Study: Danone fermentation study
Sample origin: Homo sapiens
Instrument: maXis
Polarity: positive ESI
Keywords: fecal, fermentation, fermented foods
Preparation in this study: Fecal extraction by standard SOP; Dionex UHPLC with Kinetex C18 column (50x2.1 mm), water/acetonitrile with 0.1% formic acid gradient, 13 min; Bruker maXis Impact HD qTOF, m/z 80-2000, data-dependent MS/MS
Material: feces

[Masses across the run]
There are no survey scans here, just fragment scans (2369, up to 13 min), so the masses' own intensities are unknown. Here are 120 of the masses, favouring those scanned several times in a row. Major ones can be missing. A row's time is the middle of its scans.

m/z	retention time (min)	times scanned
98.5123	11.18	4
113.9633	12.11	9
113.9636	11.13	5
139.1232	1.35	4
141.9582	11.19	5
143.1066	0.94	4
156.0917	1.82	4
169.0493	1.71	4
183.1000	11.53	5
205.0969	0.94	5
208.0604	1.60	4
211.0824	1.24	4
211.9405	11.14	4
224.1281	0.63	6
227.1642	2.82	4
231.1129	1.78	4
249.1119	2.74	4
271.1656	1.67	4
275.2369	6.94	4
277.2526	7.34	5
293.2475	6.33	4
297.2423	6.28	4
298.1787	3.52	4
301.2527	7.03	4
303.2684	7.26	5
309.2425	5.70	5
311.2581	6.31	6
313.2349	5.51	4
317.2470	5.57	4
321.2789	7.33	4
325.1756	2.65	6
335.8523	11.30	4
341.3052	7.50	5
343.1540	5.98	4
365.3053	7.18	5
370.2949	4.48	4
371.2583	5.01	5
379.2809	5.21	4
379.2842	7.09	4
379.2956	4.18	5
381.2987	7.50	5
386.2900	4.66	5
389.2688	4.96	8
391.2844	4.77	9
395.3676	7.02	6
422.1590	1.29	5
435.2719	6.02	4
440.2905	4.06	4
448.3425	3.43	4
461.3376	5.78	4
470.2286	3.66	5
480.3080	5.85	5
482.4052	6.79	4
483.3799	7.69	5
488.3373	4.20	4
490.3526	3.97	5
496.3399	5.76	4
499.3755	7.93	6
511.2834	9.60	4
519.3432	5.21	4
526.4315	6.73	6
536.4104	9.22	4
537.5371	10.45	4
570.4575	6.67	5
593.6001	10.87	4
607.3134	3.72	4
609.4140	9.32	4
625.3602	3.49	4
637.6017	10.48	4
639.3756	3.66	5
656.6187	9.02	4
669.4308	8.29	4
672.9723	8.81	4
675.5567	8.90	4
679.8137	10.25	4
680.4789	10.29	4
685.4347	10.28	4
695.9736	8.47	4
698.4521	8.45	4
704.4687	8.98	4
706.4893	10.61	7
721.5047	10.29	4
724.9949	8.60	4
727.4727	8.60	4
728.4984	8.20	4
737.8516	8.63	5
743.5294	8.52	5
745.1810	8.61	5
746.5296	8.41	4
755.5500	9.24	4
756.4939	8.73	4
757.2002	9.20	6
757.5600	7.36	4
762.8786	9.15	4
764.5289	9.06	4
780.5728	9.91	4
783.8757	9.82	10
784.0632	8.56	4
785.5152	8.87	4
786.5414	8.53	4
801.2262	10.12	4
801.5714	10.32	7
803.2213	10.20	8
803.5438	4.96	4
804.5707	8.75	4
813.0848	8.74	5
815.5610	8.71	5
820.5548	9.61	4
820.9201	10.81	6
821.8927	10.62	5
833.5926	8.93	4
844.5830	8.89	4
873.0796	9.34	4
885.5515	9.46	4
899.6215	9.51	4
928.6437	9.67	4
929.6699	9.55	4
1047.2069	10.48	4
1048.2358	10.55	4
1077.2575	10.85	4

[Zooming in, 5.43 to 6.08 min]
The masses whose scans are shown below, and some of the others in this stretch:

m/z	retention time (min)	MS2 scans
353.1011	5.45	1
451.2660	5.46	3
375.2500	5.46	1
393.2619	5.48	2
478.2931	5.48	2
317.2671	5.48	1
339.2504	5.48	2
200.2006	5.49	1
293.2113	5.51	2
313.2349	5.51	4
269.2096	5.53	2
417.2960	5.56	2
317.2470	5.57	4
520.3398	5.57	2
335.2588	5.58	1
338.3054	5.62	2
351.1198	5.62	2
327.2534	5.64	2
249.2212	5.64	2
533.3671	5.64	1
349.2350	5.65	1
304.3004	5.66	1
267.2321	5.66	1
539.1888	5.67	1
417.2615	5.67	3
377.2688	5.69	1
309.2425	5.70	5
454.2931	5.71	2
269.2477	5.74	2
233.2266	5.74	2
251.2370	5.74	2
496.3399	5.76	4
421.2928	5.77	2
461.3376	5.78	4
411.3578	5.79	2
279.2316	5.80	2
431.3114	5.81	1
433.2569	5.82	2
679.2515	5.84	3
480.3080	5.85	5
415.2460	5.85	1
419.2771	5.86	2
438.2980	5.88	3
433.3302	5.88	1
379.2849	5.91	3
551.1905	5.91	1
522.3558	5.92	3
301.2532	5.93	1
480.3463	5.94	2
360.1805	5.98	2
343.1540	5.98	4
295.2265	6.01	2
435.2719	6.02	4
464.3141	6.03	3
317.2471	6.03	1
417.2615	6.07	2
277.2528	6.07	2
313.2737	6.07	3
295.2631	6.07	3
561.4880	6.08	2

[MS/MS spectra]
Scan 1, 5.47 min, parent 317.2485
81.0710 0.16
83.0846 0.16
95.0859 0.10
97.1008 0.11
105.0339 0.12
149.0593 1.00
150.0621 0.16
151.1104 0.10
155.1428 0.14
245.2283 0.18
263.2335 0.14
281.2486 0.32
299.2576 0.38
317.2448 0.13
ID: Ion formula C21H33O2+; adduct and structure open. A better scan would help confirm this.
Fragment ions:
  83.0846: C6H11+
  95.0859: C7H11+
  97.1008: C7H13+
  105.0339: C7H5O+
  149.0593: C9H9O2+
  155.1428: C10H19O+
  317.2448: precursor

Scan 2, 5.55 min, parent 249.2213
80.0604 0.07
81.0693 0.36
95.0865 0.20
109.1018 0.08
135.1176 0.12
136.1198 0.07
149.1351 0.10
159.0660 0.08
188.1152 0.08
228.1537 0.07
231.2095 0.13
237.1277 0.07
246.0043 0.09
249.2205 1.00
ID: Ion formula C17H29O+; adduct and structure open.

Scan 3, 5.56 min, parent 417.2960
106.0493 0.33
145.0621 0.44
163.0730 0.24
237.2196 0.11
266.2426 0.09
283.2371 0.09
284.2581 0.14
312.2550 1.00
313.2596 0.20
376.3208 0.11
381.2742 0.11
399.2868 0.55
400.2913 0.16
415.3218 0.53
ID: Best ion formula, uncertain: C21H41N2O6+. A better scan would help confirm this.

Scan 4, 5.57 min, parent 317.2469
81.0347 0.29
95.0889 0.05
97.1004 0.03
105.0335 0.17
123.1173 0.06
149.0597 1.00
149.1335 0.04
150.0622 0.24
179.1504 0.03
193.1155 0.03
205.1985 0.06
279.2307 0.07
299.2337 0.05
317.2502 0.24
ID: Ion formula C21H33O2+; adduct and structure open. A better scan would help confirm this.
Fragment ions:
  105.0335: C7H5O+
  123.1173: C9H15+
  149.0597: C9H9O2+
  279.2307: C18H31O2+
  317.2502: precursor

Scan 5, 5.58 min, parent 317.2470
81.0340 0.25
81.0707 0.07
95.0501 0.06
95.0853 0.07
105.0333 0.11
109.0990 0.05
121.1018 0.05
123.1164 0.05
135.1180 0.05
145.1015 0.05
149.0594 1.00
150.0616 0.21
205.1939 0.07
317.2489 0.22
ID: Likely formula C21H32O2 ([M+H]+, ion C21H33O2+).
Fragment ions:
  81.0340: C5H5O+
  81.0707: C6H9+
  95.0853: C7H11+
  105.0333: C7H5O+
  121.1018: C9H13+
  123.1164: C9H15+
  145.1015: C11H13+
  149.0594: C9H9O2+
  205.1939: C15H25+

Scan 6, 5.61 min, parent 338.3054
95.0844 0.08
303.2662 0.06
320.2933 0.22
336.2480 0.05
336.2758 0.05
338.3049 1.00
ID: Ion formula C21H40NO2+; adduct and structure open.
Fragment ions:
  95.0844: C7H11+
  320.2933: C21H38NO+
  338.3049: precursor

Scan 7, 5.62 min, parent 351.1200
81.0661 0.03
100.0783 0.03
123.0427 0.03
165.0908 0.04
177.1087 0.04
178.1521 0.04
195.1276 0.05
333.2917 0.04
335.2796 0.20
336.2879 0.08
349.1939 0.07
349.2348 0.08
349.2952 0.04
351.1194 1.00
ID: Ion formula C19H20NaO5+; adduct and structure open. Another ion of the same compound would help confirm this.

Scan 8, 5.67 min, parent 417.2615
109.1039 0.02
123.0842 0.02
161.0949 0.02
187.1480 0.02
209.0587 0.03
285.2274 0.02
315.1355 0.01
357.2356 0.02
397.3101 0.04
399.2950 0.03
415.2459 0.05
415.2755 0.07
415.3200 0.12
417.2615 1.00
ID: Best ion formula, uncertain: C23H38NaO5+. A better scan would help confirm this.

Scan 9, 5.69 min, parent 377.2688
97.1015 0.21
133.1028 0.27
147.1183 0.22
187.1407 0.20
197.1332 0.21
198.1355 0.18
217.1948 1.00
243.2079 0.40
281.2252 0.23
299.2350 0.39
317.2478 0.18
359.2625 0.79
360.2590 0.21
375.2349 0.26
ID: Ion formula C23H37O4+; adduct and structure open.

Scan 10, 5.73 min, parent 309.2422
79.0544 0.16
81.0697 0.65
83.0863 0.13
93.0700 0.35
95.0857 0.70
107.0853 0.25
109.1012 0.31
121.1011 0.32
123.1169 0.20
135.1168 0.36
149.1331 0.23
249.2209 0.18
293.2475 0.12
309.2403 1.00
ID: Ion formula C19H33O3+; adduct and structure open.
Fragment ions:
  79.0544: C6H7+
  81.0697: C6H9+
  83.0863: C6H11+
  93.0700: C7H9+
  95.0857: C7H11+
  107.0853: C8H11+
  109.1012: C8H13+
  121.1011: C9H13+
  123.1169: C9H15+
  135.1168: C10H15+
  149.1331: C11H17+
  249.2209: C17H29O+
  309.2403: precursor

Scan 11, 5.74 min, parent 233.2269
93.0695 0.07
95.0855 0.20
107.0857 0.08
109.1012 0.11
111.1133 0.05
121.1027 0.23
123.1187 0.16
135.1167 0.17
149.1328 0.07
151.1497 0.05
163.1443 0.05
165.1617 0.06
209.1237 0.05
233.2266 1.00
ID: Ion formula C17H29+; adduct and structure open. A better scan would help confirm this.

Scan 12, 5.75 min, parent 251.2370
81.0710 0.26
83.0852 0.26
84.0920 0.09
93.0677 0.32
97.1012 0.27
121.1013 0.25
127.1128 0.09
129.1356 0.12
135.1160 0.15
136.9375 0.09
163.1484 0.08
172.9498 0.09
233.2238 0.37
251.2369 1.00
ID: Best ion formula, uncertain: C17H31O+.

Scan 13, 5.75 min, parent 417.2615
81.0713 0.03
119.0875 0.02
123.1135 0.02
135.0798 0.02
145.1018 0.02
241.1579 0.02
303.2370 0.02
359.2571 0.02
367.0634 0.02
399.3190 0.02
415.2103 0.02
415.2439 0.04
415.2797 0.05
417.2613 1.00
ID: Best ion formula, uncertain: C23H38NaO5+.

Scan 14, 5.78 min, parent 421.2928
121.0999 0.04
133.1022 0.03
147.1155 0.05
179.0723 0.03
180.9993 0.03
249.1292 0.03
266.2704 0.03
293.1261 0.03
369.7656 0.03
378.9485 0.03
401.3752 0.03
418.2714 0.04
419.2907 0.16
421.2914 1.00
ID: No confident match or formula.

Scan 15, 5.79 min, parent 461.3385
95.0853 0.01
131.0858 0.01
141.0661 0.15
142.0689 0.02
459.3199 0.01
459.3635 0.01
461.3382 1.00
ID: Ion formula C30H46NaO2+; adduct and structure open. Another ion of the same compound would help confirm this.

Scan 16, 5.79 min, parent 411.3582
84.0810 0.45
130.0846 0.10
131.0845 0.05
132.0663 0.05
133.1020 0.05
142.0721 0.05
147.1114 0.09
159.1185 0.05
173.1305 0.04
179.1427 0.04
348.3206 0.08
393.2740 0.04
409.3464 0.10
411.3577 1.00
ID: Likely formula C24H46N2O3 ([M+H]+, ion C24H47N2O3+). Class: Carboxylic acids and derivatives.
Fragment ions:
  84.0810: C5H10N+
  131.0845: C10H11+
  132.0663: C5H10NO3+
  133.1020: C10H13+
  179.1427: C12H19O+
  411.3577: precursor

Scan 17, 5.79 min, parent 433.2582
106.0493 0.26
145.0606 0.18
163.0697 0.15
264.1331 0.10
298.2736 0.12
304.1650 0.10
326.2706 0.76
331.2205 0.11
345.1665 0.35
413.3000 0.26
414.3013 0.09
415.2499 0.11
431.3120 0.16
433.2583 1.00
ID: Best ion formula, uncertain: C25H37O6+. Some main peaks are unassigned, so the spectrum may be mixed.

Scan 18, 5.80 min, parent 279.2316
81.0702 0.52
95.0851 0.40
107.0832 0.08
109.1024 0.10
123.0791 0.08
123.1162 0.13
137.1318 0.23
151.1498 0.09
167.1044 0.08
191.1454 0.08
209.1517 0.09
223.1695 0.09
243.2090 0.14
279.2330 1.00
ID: Ion formula C18H31O2+; adduct and structure open. A better scan would help confirm this.
Fragment ions:
  81.0702: C6H9+
  95.0851: C7H11+
  123.1162: C9H15+
  137.1318: C10H17+
  223.1695: C14H23O2+
  279.2330: precursor

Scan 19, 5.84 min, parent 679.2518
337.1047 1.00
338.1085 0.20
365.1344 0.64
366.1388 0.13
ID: Ranked ion formulas (unconfirmed): C33H44O13P+, score 0.25; C38H40NaO10+, score 0.15.

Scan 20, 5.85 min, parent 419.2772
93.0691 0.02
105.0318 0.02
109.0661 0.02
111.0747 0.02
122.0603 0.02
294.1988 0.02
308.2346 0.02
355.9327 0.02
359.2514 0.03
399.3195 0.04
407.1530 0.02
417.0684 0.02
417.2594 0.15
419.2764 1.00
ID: Best ion formula, uncertain: C23H40NaO5+.

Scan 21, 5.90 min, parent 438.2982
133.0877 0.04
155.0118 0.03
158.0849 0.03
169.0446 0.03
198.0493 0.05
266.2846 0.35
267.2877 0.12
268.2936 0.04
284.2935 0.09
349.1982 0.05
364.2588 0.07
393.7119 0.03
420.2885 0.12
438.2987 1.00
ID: A weak lead: LPE O-16:1, C21H44NO6P, [M+H]+.
Fragment ions:
  266.2846: C18H36N+
  284.2935: C18H38NO+
  420.2885: C21H43NO5P+
  438.2987: precursor

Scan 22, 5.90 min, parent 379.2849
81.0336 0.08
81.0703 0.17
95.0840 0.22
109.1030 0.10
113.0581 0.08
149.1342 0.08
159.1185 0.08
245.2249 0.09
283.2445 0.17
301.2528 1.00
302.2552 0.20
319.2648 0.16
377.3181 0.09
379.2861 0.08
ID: Ion formula C23H39O4+; adduct and structure open. A better scan would help confirm this.
Fragment ions:
  81.0336: C5H5O+
  81.0703: C6H9+
  301.2528: C21H33O+
  379.2861: precursor

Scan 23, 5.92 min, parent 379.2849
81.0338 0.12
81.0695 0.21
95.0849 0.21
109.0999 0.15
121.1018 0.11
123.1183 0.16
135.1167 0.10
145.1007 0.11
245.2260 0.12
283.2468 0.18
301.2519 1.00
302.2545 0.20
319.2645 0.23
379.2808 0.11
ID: Ion formula C23H39O4+; adduct and structure open. A better scan would help confirm this.
Fragment ions:
  81.0338: C5H5O+
  81.0695: C6H9+
  95.0849: C7H11+
  121.1018: C9H13+
  135.1167: C10H15+
  145.1007: C11H13+
  245.2260: C18H29+
  301.2519: C21H33O+
  379.2808: precursor

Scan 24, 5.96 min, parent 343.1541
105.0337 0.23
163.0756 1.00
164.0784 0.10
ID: Likely Di(propylene glycol) dibenzoate, CC(COCC(C)OC(=O)c1ccccc1)OC(=O)c1ccccc1 or a close isomer (C20H22O5, [M+H]+). Class: Benzene and substituted derivatives.
Fragment ions:
  105.0337: C7H5O+
  163.0756: C10H11O2+
Candidates for C20H22O5 [M+H]+, with the chance of each:
  Di(propylene glycol) dibenzoate, CC(COCC(C)OC(=O)c1ccccc1)OC(=O)c1ccccc1, p=0.34
  2-(2-benzoyloxypropoxy)propyl benzoate, CC(COC(=O)c1ccccc1)OCC(C)OC(=O)c1ccccc1, p=0.11
  3-(3-benzoyloxypropoxy)propyl benzoate, O=C(OCCCOCCCOC(=O)c1ccccc1)c1ccccc1, p=0.10
  2-(1-benzoyloxypropan-2-yloxy)propyl benzoate, CC(COC(=O)c1ccccc1)OC(C)COC(=O)c1ccccc1, p=0.09
  other, p=0.36

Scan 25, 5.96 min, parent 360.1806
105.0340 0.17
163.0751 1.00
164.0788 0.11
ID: Appears at about the same time as scan 24, and the two masses fit one molecule, C20H22O5, as [M+H]+ there and [M+NH4]+ here. Tentatively Di(propylene glycol) dibenzoate, CC(COCC(C)OC(=O)c1ccccc1)OC(=O)c1ccccc1 (C20H22O5, [M+NH4]+). Class: Benzene and substituted derivatives.
Fragment ions:
  105.0340: C7H5O+
  163.0751: C10H11O2+
Candidates for C20H22O5 [M+NH4]+, with the chance of each:
  Di(propylene glycol) dibenzoate, CC(COCC(C)OC(=O)c1ccccc1)OC(=O)c1ccccc1, p=0.51
  2-(2-benzoyloxypropoxy)propyl benzoate, CC(COC(=O)c1ccccc1)OCC(C)OC(=O)c1ccccc1, p=0.14
  2-(1-benzoyloxypropan-2-yloxy)propyl benzoate, CC(COC(=O)c1ccccc1)OC(C)COC(=O)c1ccccc1, p=0.06
  3-(3-benzoyloxypropoxy)propyl benzoate, O=C(OCCCOCCCOC(=O)c1ccccc1)c1ccccc1, p=0.04
  other, p=0.25

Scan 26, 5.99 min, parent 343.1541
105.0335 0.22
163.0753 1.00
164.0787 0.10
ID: Likely Di(propylene glycol) dibenzoate, CC(COCC(C)OC(=O)c1ccccc1)OC(=O)c1ccccc1 or a close isomer (C20H22O5, [M+H]+). Class: Benzene and substituted derivatives.
Fragment ions:
  105.0335: C7H5O+
  163.0753: C10H11O2+
Candidates for C20H22O5 [M+H]+, with the chance of each:
  Di(propylene glycol) dibenzoate, CC(COCC(C)OC(=O)c1ccccc1)OC(=O)c1ccccc1, p=0.34
  2-(2-benzoyloxypropoxy)propyl benzoate, CC(COC(=O)c1ccccc1)OCC(C)OC(=O)c1ccccc1, p=0.11
  3-(3-benzoyloxypropoxy)propyl benzoate, O=C(OCCCOCCCOC(=O)c1ccccc1)c1ccccc1, p=0.10
  2-(1-benzoyloxypropan-2-yloxy)propyl benzoate, CC(COC(=O)c1ccccc1)OC(C)COC(=O)c1ccccc1, p=0.09
  other, p=0.36

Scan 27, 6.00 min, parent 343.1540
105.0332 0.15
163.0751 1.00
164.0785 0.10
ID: Likely Di(propylene glycol) dibenzoate, CC(COCC(C)OC(=O)c1ccccc1)OC(=O)c1ccccc1 or a close isomer (C20H22O5, [M+H]+).
Fragment ions:
  105.0332: C7H5O+
  163.0751: C10H11O2+
Candidates for C20H22O5 [M+H]+, with the chance of each:
  Di(propylene glycol) dibenzoate, CC(COCC(C)OC(=O)c1ccccc1)OC(=O)c1ccccc1, p=0.34
  2-(2-benzoyloxypropoxy)propyl benzoate, CC(COC(=O)c1ccccc1)OCC(C)OC(=O)c1ccccc1, p=0.11
  3-(3-benzoyloxypropoxy)propyl benzoate, O=C(OCCCOCCCOC(=O)c1ccccc1)c1ccccc1, p=0.10
  2-(1-benzoyloxypropan-2-yloxy)propyl benzoate, CC(COC(=O)c1ccccc1)OC(C)COC(=O)c1ccccc1, p=0.09
  other, p=0.36

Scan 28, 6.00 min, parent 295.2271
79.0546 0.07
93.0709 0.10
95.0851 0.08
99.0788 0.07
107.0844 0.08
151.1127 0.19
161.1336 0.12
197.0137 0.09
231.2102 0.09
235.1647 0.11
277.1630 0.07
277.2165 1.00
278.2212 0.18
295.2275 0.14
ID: Ion formula C18H31O3+; adduct and structure open.
Fragment ions:
  79.0546: C6H7+
  95.0851: C7H11+
  107.0844: C8H11+
  231.2102: C17H27+
  277.2165: C18H29O2+
  295.2275: precursor

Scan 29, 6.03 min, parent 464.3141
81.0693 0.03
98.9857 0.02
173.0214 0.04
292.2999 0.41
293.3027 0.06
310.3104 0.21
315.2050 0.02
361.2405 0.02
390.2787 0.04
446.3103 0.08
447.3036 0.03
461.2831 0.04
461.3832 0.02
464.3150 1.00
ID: A weak lead: LPE O-18:2, C23H46NO6P, [M+H]+. A better scan would help confirm this.
Fragment ions:
  81.0693: C6H9+
  173.0214: C3H10O6P+
  292.2999: C20H38N+
  310.3104: C20H40NO+
  464.3150: precursor

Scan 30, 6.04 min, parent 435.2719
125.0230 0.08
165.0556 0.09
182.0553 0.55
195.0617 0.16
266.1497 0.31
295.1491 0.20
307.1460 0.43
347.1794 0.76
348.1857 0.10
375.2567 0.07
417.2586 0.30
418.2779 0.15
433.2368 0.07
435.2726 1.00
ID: Small ions: 125.0230 C6H5O3+.

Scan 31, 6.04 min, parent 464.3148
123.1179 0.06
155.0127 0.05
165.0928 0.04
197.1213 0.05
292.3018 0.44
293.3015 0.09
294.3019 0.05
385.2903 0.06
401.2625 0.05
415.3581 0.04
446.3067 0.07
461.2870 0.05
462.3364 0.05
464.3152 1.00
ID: Ion formula C23H47NO6P+; adduct and structure open. A better scan would help confirm this.

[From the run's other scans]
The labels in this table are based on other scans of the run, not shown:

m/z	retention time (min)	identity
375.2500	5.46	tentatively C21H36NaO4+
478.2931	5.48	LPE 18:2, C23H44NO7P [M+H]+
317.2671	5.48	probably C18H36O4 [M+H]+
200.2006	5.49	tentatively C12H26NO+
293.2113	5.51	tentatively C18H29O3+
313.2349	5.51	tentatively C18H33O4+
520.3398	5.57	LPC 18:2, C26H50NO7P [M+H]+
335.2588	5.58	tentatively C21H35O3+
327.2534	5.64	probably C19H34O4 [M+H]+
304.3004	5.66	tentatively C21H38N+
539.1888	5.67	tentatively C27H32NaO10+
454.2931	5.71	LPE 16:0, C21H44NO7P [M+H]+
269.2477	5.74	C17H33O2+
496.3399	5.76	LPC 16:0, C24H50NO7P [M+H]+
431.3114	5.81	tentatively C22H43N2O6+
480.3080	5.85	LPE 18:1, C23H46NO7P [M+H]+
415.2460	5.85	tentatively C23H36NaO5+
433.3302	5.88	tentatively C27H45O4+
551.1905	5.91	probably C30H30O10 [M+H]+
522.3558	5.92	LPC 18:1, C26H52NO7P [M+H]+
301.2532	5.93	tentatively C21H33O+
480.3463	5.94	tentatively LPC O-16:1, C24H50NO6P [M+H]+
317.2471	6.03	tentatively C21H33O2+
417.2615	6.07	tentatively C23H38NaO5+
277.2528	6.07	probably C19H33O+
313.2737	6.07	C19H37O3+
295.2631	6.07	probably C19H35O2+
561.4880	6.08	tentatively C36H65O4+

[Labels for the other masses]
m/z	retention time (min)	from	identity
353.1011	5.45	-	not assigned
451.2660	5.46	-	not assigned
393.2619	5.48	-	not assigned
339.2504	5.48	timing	probably [M+Na]+ of the molecule that gives 317.2671 (C18H36O4)
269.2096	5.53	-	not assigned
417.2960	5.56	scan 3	tentatively C21H41N2O6+
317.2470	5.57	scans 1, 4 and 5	probably C21H32O2 [M+H]+
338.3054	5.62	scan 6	C21H40NO2+
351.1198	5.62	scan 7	probably C19H20NaO5+
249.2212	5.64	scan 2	probably C17H29O+
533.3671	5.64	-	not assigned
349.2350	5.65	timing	probably [M+Na]+ of the molecule that gives 327.2534 (C19H34O4)
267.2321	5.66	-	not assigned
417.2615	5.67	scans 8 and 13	tentatively C23H38NaO5+
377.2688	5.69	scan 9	probably C23H37O4+
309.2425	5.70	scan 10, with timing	probably [M+H-H2O]+ of the molecule that gives 327.2534 (C19H34O4)
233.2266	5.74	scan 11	probably C17H29+
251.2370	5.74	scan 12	tentatively C17H31O+
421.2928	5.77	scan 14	not assigned
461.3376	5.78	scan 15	probably C30H46NaO2+
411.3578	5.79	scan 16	probably C24H46N2O3 [M+H]+
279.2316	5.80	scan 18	probably C18H31O2+
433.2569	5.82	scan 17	tentatively C25H37O6+ (the spectrum may be mixed)
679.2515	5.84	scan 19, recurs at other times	not assigned (perhaps background, or a peak's tail)
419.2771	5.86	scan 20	tentatively C23H40NaO5+
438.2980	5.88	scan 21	tentatively LPE O-16:1, C21H44NO6P [M+H]+
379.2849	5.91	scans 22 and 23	probably C23H39O4+
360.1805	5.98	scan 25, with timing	probably [M+NH4]+ of the molecule that gives 343.1540 (likely Di(propylene glycol) dibenzoate or an isomer), usually a lab contaminant
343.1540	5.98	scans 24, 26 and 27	likely Di(propylene glycol) dibenzoate or an isomer, C20H22O5 [M+H]+, usually a lab contaminant
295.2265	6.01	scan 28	C18H31O3+
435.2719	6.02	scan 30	not assigned
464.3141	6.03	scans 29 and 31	tentatively LPE O-18:2, C23H46NO6P [M+H]+

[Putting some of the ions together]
- At 5.48 min, 2 masses probably come from one molecule, C18H36O4: 317.2671 [M+H]+ and 339.2504 [M+Na]+.
- At 5.64 min, 3 masses probably come from one molecule, C19H34O4: 327.2534 [M+H]+, 349.2350 [M+Na]+ and 309.2425 [M+H-H2O]+.
- At 5.98 min, 2 masses probably come from one molecule, likely Di(propylene glycol) dibenzoate or an isomer (C20H22O5), usually a lab contaminant: 343.1540 [M+H]+ and 360.1805 [M+NH4]+.